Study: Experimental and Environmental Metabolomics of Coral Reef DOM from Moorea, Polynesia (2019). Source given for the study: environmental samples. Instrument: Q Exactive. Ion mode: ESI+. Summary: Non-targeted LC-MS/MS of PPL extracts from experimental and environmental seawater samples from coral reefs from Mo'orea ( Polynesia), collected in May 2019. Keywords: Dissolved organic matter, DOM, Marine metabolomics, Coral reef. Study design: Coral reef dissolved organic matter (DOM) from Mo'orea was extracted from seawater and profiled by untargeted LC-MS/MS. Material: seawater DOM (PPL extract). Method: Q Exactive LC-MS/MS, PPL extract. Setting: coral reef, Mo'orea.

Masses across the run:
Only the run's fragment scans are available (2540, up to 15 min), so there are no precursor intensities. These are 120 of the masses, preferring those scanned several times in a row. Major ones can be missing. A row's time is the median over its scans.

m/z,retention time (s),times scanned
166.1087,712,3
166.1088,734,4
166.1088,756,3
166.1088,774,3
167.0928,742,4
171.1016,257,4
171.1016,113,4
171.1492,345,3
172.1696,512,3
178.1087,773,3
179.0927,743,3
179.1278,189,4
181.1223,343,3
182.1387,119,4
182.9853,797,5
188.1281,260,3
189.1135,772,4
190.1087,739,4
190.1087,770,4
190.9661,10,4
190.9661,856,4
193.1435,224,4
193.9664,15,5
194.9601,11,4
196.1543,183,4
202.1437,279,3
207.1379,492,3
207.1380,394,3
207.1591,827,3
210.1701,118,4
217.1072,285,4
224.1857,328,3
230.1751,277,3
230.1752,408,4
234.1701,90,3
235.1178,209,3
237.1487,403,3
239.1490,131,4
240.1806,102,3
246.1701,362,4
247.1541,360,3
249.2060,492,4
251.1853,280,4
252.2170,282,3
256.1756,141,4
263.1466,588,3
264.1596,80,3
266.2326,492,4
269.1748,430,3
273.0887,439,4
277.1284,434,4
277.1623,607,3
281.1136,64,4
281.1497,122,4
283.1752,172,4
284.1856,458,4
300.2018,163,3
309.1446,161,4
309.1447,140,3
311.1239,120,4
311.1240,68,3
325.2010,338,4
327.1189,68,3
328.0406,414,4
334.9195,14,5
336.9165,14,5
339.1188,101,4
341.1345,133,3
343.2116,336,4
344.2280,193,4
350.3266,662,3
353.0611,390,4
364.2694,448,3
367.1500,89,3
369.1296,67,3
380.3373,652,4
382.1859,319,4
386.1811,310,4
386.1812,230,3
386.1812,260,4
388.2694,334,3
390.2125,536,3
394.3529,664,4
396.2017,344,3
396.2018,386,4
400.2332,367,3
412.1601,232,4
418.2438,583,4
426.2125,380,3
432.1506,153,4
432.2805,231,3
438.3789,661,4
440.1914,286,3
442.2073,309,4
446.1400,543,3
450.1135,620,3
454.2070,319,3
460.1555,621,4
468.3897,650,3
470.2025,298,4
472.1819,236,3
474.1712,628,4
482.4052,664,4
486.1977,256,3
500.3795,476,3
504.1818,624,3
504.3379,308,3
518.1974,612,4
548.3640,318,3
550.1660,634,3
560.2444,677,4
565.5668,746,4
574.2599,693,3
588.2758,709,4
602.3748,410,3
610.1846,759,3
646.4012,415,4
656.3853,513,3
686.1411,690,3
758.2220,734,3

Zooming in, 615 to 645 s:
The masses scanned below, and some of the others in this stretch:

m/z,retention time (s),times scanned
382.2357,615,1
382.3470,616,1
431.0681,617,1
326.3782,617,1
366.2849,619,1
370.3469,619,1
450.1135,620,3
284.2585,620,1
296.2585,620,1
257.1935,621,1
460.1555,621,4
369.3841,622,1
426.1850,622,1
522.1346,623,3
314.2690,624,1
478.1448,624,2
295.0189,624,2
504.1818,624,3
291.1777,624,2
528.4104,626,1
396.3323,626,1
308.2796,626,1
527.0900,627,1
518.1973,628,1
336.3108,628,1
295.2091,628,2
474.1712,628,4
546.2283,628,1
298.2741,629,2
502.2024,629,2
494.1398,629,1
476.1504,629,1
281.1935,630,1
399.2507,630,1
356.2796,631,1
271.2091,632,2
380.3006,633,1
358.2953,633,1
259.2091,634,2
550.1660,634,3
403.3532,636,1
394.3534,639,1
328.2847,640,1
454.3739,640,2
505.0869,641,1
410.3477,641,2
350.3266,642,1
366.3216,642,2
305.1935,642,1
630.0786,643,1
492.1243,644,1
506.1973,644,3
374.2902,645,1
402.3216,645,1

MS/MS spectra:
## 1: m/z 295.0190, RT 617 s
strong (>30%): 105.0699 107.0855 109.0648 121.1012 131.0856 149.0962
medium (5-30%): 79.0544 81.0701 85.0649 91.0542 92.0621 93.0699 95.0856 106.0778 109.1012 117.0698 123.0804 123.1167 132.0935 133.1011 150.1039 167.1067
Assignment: By mass alone: 93.0699 C7H9+, 91.0542 C7H7+, 85.0649 C5H9O+, 81.0701 C6H9+, 79.0544 C6H7+.

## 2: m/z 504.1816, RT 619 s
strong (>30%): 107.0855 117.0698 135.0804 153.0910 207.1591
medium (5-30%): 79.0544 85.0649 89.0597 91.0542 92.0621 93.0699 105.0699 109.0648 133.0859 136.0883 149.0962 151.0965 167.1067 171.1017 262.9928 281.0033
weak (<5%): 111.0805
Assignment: Candidate ion formulas, none certain: C32H26NO5+, score 0.10. By mass alone: 171.1017 C9H15O3+, 167.1067 C10H15O2+, 153.0910 C9H13O2+, 151.0965 C6H15O4+, 149.0962 C10H13O+, 135.0804 C9H11O+, 133.0859 C6H13O3+, 117.0698 C9H9+, 109.0648 C7H9O+, 107.0855 C8H11+, 105.0699 C8H9+, 93.0699 C7H9+, 91.0542 C7H7+, 89.0597 C4H9O2+, 85.0649 C5H9O+, 79.0544 C6H7+.

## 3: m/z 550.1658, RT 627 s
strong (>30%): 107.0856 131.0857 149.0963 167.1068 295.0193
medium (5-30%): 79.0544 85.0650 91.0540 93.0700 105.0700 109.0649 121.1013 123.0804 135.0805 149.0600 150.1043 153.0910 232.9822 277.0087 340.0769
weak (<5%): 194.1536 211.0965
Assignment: Candidate ion formulas, none certain: C20H34NNaO13P+, score 0.22. By mass alone: 167.1068 C10H15O2+, 153.0910 C9H13O2+, 149.0963 C10H13O+, 135.0805 C9H11O+, 131.0857 C10H11+, 123.0804 C8H11O+, 121.1013 C9H13+, 109.0649 C7H9O+, 107.0856 C8H11+, 105.0700 C8H9+, 93.0700 C7H9+, 91.0540 C7H7+, 85.0650 C5H9O+, 79.0544 C6H7+.

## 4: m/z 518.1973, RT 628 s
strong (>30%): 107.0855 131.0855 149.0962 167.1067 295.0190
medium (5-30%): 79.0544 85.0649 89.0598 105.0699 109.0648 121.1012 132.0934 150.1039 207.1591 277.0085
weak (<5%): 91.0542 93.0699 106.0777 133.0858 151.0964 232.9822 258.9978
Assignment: By mass alone: 167.1067 C10H15O2+, 149.0962 C10H13O+, 131.0855 C10H11+, 121.1012 C9H13+, 109.0648 C7H9O+, 107.0855 C8H11+, 105.0699 C8H9+, 89.0598 C4H9O2+, 85.0649 C5H9O+, 79.0544 C6H7+.

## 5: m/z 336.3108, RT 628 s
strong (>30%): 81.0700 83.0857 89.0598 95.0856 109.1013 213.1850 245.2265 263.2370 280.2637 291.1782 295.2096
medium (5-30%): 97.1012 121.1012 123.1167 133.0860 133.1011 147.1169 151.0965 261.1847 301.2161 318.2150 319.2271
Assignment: C18H42NO4+; most likely C18H38O4 as [M+NH4]+. No structure assigned. (p = 0.75).
Peak formulas, by exact mass: 151.0965 C6H15O4+; 147.1169 C11H15+; 133.1011 C10H13+; 123.1167 C9H15+; 121.1012 C9H13+; 109.1013 C8H13+; 97.1012 C7H13+; 95.0856 C7H11+; 83.0857 C6H11+; 81.0700 C6H9+

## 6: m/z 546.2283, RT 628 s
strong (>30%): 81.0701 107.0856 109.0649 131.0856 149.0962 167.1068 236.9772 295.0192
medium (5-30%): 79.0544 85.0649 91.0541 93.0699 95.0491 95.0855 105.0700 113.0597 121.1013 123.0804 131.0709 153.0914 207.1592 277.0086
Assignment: Candidate ion formulas, none certain: C25H41NO8PS+, score 0.10. By mass alone: 167.1068 C10H15O2+, 153.0914 C9H13O2+, 149.0962 C10H13O+, 131.0856 C10H11+, 123.0804 C8H11O+, 121.1013 C9H13+, 113.0597 C6H9O2+, 109.0649 C7H9O+, 107.0856 C8H11+, 105.0700 C8H9+, 95.0855 C7H11+, 95.0491 C6H7O+, 93.0699 C7H9+, 91.0541 C7H7+, 85.0649 C5H9O+, 81.0701 C6H9+, 79.0544 C6H7+.

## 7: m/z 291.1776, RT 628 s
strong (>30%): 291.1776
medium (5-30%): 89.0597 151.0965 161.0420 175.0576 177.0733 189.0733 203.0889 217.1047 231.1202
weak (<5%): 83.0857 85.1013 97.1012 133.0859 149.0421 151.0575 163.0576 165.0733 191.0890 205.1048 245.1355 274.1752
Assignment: Best ion formula, uncertain: C18H27OS+. (p = 0.90).
Peak formulas, by exact mass: 291.1776 C18H27OS+ (precursor); 274.1752 C18H26S+•; 245.1355 C16H21S+; 231.1202 C15H19S+; 217.1047 C14H17S+; 205.1048 C13H17S+; 203.0889 C13H15S+; 191.0890 C12H15S+; 189.0733 C12H13S+; 177.0733 C11H13S+; 175.0576 C11H11S+; 165.0733 C10H13S+; 163.0576 C10H11S+; 161.0420 C10H9S+; 151.0575 C9H11S+; 149.0421 C9H9S+; 97.1012 C7H13+; 85.1013 C6H13+; 83.0857 C6H11+

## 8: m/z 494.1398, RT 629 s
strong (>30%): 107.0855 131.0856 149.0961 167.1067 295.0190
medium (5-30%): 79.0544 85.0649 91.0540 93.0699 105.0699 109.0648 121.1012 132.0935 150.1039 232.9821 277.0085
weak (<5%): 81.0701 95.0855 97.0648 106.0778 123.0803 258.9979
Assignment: Candidate ion formulas, none certain: C17H30NNaO12P+, score 0.12. By mass alone: 167.1067 C10H15O2+, 149.0961 C10H13O+, 131.0856 C10H11+, 121.1012 C9H13+, 109.0648 C7H9O+, 107.0855 C8H11+, 105.0699 C8H9+, 93.0699 C7H9+, 91.0540 C7H7+, 85.0649 C5H9O+, 79.0544 C6H7+.

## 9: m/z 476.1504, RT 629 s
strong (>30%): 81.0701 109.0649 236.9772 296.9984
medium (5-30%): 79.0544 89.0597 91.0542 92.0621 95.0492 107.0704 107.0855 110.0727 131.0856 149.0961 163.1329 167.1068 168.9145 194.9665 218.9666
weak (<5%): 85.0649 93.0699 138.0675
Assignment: By mass alone: 167.1068 C10H15O2+, 163.1329 C8H19O3+, 149.0961 C10H13O+, 131.0856 C10H11+, 109.0649 C7H9O+, 107.0855 C8H11+, 107.0704 C4H11O3+, 95.0492 C6H7O+, 91.0542 C7H7+, 89.0597 C4H9O2+, 81.0701 C6H9+, 79.0544 C6H7+.

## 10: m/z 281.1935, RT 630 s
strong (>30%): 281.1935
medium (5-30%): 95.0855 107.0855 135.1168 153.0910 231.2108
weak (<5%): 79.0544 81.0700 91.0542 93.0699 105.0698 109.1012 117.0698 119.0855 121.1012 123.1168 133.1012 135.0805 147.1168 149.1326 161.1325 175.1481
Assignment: Best ion formula, uncertain: C17H27O3+. What was isolated is the M+2 isotope of that ion. (p = 0.56)

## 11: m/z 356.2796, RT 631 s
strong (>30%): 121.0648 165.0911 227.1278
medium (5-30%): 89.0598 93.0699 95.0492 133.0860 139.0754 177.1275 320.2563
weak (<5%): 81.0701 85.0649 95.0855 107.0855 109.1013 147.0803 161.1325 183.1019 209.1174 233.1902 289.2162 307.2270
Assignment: [M+NH4]+ of C20H34O4; best candidate, uncertain: CC(C)(C)CC(C)(C)c1ccc(OCCOCCOCCO)cc1. (p = 0.61).
Chance of each structure for C20H34O4 [M+NH4]+: 0.61 CC(C)(C)CC(C)(C)c1ccc(OCCOCCOCCO)cc1; 0.06 CCCCCC(C)(C)c1ccc(OCCOCCOCCO)cc1; 0.33 something else
Peak formulas, by exact mass: 227.1278 C12H19O4+; 177.1275 C12H17O+; 165.0911 C10H13O2+; 139.0754 C8H11O2+; 121.0648 C8H9O+; 95.0492 C6H7O+; 93.0699 C7H9+

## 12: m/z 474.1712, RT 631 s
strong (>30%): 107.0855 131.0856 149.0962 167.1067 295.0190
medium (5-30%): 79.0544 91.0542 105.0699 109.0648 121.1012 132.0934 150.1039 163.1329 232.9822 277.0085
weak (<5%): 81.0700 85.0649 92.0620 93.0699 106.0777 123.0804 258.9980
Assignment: By mass alone: 167.1067 C10H15O2+, 163.1329 C8H19O3+, 149.0962 C10H13O+, 131.0856 C10H11+, 121.1012 C9H13+, 109.0648 C7H9O+, 107.0855 C8H11+, 105.0699 C8H9+, 91.0542 C7H7+, 79.0544 C6H7+.

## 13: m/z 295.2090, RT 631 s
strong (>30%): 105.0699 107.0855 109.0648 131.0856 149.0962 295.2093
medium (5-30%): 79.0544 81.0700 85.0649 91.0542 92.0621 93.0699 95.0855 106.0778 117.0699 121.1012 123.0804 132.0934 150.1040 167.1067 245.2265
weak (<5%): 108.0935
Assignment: Candidate ion formulas, none certain: C18H31OS+, score 0.70. If C18H31OS+: assigned product ions: 245.2265 C18H29+, 149.0962 C10H13O+, 131.0856 C10H11+, 123.0804 C8H11O+, 121.1012 C9H13+, 117.0699 C9H9+, 109.0648 C7H9O+, 107.0855 C8H11+, 105.0699 C8H9+, 95.0855 C7H11+, 93.0699 C7H9+, 91.0542 C7H7+, 85.0649 C5H9O+, 81.0700 C6H9+, 79.0544 C6H7+.

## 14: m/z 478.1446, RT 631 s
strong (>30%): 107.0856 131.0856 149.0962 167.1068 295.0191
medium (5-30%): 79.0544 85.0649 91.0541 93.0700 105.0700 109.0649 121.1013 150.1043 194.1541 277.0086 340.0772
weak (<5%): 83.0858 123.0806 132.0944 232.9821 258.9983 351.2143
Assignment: By mass alone: 167.1068 C10H15O2+, 149.0962 C10H13O+, 131.0856 C10H11+, 121.1013 C9H13+, 109.0649 C7H9O+, 107.0856 C8H11+, 105.0700 C8H9+, 93.0700 C7H9+, 91.0541 C7H7+, 85.0649 C5H9O+, 79.0544 C6H7+.

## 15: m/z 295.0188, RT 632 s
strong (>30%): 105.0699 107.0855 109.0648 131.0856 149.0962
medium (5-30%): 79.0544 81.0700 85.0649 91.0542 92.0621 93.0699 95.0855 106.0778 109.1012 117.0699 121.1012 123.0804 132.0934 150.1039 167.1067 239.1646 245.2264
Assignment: By mass alone: 93.0699 C7H9+, 91.0542 C7H7+, 85.0649 C5H9O+, 81.0700 C6H9+, 79.0544 C6H7+.

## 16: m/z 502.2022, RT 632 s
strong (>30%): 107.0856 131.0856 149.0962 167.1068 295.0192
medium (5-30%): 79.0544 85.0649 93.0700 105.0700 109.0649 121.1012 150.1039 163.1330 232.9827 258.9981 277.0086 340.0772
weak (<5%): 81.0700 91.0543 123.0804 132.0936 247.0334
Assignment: By mass alone: 167.1068 C10H15O2+, 163.1330 C8H19O3+, 149.0962 C10H13O+, 131.0856 C10H11+, 121.1012 C9H13+, 109.0649 C7H9O+, 107.0856 C8H11+, 105.0700 C8H9+, 93.0700 C7H9+, 85.0649 C5H9O+, 79.0544 C6H7+.

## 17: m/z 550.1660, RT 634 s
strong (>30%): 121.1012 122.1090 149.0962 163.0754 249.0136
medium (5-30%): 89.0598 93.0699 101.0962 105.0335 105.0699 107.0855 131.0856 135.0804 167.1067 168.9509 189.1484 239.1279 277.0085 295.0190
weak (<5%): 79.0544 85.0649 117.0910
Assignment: Candidate ion formulas, none certain: C28H33KNO6S+, score 0.10. By mass alone: 167.1067 C10H15O2+, 149.0962 C10H13O+, 135.0804 C9H11O+, 131.0856 C10H11+, 121.1012 C9H13+, 107.0855 C8H11+, 105.0699 C8H9+, 101.0962 C6H13O+, 93.0699 C7H9+, 89.0598 C4H9O2+.

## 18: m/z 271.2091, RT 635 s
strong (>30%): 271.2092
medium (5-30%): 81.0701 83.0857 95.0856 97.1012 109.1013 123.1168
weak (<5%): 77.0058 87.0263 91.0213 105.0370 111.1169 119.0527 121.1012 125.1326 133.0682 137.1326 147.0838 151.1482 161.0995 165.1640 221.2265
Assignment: C16H31OS+; most likely C16H30OS as [M+H]+. No structure assigned. (p = 0.88).
Peak formulas, by exact mass: 271.2092 C16H31OS+ (precursor); 221.2265 C16H29+; 165.1640 C12H21+; 161.0995 C8H17OS+; 151.1482 C11H19+; 147.0838 C7H15OS+; 137.1326 C10H17+; 133.0682 C6H13OS+; 125.1326 C9H17+; 123.1168 C9H15+; 121.1012 C9H13+; 119.0527 C5H11OS+; 111.1169 C8H15+; 109.1013 C8H13+; 105.0370 C4H9OS+; 97.1012 C7H13+; 95.0856 C7H11+; 91.0213 C3H7OS+; 87.0263 C4H7S+; 83.0857 C6H11+; 81.0701 C6H9+; 77.0058 C2H5OS+

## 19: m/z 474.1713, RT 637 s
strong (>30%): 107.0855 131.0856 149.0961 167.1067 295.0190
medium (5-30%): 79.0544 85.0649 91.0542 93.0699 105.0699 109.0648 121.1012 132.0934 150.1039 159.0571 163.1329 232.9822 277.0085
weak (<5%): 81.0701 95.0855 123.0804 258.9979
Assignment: By mass alone: 167.1067 C10H15O2+, 163.1329 C8H19O3+, 149.0961 C10H13O+, 131.0856 C10H11+, 121.1012 C9H13+, 109.0648 C7H9O+, 107.0855 C8H11+, 105.0699 C8H9+, 93.0699 C7H9+, 91.0542 C7H7+, 85.0649 C5H9O+, 79.0544 C6H7+.

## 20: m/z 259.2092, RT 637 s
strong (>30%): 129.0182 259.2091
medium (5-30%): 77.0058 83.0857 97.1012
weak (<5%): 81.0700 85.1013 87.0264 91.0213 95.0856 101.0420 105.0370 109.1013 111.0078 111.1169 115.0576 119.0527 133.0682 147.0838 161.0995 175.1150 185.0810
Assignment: Composition C15H31OS+; not identified further. A better scan would help confirm this.

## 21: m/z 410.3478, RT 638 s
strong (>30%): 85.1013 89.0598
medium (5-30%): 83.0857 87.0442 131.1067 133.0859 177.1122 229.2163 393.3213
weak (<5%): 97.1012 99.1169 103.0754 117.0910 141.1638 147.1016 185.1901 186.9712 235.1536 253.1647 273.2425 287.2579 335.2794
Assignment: [M+NH4]+ of C21H44O6; a weak lead is 2-[2-[2-[2-(2-undecoxyethoxy)ethoxy]ethoxy]ethoxy]ethanol, CCCCCCCCCCCOCCOCCOCCOCCOCCO or something close to it. (p = 0.51). Class: Organooxygen compounds.
Peak formulas, by exact mass: 393.3213 C21H45O6+; 147.1016 C7H15O3+; 131.1067 C7H15O2+; 87.0442 C4H7O2+; 85.1013 C6H13+; 83.0857 C6H11+

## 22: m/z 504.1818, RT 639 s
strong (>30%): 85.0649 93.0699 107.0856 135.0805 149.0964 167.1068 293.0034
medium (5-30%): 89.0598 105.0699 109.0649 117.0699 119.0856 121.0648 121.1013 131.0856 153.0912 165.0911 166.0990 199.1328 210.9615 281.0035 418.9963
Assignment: By mass alone: 167.1068 C10H15O2+, 165.0911 C10H13O2+, 153.0912 C9H13O2+, 149.0964 C10H13O+, 135.0805 C9H11O+, 131.0856 C10H11+, 121.1013 C9H13+, 121.0648 C8H9O+, 119.0856 C9H11+, 117.0699 C9H9+, 109.0649 C7H9O+, 107.0856 C8H11+, 105.0699 C8H9+, 93.0699 C7H9+, 89.0598 C4H9O2+, 85.0649 C5H9O+.

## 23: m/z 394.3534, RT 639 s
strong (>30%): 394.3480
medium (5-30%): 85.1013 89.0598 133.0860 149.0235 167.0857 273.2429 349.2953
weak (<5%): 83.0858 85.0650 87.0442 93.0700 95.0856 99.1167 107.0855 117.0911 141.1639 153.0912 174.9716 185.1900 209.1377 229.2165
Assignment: Losses from the precursor: C2H7N to 349.2953. By mass alone: 153.0912 C9H13O2+, 141.1639 C10H21+, 133.0860 C6H13O3+, 117.0911 C6H13O2+, 107.0855 C8H11+, 99.1167 C7H15+, 95.0856 C7H11+, 93.0700 C7H9+, 89.0598 C4H9O2+, 87.0442 C4H7O2+, 85.1013 C6H13+, 85.0650 C5H9O+, 83.0858 C6H11+.

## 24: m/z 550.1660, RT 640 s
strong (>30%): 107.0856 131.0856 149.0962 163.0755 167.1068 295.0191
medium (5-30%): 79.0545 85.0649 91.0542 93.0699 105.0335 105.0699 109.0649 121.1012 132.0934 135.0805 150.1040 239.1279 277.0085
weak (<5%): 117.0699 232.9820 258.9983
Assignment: Candidate ion formulas, none certain: C20H34NNaO13P+, score 0.19. By mass alone: 167.1068 C10H15O2+, 149.0962 C10H13O+, 135.0805 C9H11O+, 131.0856 C10H11+, 121.1012 C9H13+, 109.0649 C7H9O+, 107.0856 C8H11+, 105.0699 C8H9+, 93.0699 C7H9+, 91.0542 C7H7+, 85.0649 C5H9O+, 79.0545 C6H7+.

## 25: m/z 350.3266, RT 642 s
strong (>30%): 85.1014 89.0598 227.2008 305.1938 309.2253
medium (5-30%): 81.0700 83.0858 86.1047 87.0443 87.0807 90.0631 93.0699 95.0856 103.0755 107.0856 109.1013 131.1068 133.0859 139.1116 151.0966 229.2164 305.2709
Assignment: C19H44NO4+; most likely C19H40O4 as [M+NH4]+. No structure assigned.

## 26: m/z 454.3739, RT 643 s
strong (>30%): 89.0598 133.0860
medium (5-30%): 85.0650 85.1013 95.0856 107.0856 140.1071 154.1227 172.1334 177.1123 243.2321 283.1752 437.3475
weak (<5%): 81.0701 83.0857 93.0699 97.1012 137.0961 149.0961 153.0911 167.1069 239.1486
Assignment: [M+NH4]+ of C23H48O7; a weak lead is CCCCCCCCCCCOCCOCCOCCOCCOCCOCCO or something close to it. (p = 0.63). Class: Organooxygen compounds.
Peak formulas, by exact mass: 437.3475 C23H49O7+; 283.1752 C12H27O7+; 243.2321 C15H31O2+; 177.1123 C8H17O4+; 172.1334 C9H18NO2+; 167.1069 C10H15O2+; 154.1227 C9H16NO+; 153.0911 C9H13O2+; 149.0961 C10H13O+; 137.0961 C9H13O+; 133.0860 C6H13O3+; 107.0856 C8H11+; 97.1012 C7H13+; 95.0856 C7H11+; 93.0699 C7H9+; 89.0598 C4H9O2+; 85.1013 C6H13+; 85.0650 C5H9O+; 83.0857 C6H11+; 81.0701 C6H9+

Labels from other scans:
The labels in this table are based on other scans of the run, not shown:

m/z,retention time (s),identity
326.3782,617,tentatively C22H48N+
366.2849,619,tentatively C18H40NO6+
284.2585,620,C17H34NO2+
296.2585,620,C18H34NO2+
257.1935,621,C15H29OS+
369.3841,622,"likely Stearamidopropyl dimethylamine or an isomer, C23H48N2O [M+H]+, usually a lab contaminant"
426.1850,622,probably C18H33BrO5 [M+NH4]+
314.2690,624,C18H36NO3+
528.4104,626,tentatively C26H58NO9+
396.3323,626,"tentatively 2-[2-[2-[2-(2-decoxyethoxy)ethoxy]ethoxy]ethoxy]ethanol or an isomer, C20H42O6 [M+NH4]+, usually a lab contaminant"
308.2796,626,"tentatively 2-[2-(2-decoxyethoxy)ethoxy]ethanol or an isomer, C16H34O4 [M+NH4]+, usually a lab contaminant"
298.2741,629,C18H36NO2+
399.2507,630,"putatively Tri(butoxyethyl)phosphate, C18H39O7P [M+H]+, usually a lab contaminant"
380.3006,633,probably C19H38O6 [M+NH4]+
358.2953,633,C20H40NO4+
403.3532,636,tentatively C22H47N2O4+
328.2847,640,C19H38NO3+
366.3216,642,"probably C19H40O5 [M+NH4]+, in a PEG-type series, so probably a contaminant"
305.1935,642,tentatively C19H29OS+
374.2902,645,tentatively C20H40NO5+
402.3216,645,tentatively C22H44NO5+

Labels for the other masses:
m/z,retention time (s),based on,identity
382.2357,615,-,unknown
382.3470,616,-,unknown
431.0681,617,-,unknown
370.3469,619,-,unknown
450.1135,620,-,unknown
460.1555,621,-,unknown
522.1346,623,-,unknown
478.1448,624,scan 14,unknown
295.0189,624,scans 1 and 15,unknown
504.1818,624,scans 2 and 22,unknown
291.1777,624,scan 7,tentatively C18H27OS+
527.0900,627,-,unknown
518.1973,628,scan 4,unknown
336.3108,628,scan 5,"probably C18H38O4 [M+NH4]+, in a PEG-type series, so probably a contaminant"
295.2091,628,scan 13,unknown
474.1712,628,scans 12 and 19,unknown
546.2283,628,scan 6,unknown
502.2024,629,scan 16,unknown
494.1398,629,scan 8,unknown
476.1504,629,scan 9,unknown
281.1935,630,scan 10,perhaps an isotope peak of C17H27O3+
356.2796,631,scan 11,"tentatively CC(C)(C)CC(C)(C)c1ccc(OCCOCCOCCO)cc1, C20H34O4 [M+NH4]+, usually a lab contaminant"
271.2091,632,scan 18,probably C16H30OS [M+H]+
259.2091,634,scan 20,probably C15H31OS+
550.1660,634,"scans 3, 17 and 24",unknown
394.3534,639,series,"probably an ethoxylated polymer, in a series 44.026 Da apart in neutral mass"
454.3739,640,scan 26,"tentatively CCCCCCCCCCCOCCOCCOCCOCCOCCOCCO or an isomer, C23H48O7 [M+NH4]+, usually a lab contaminant"
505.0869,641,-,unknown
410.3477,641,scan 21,"tentatively 2-[2-[2-[2-(2-undecoxyethoxy)ethoxy]ethoxy]ethoxy]ethanol or an isomer, C21H44O6 [M+NH4]+, usually a lab contaminant"
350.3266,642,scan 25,"probably C19H40O4 [M+NH4]+, in a PEG-type series, so probably a contaminant"
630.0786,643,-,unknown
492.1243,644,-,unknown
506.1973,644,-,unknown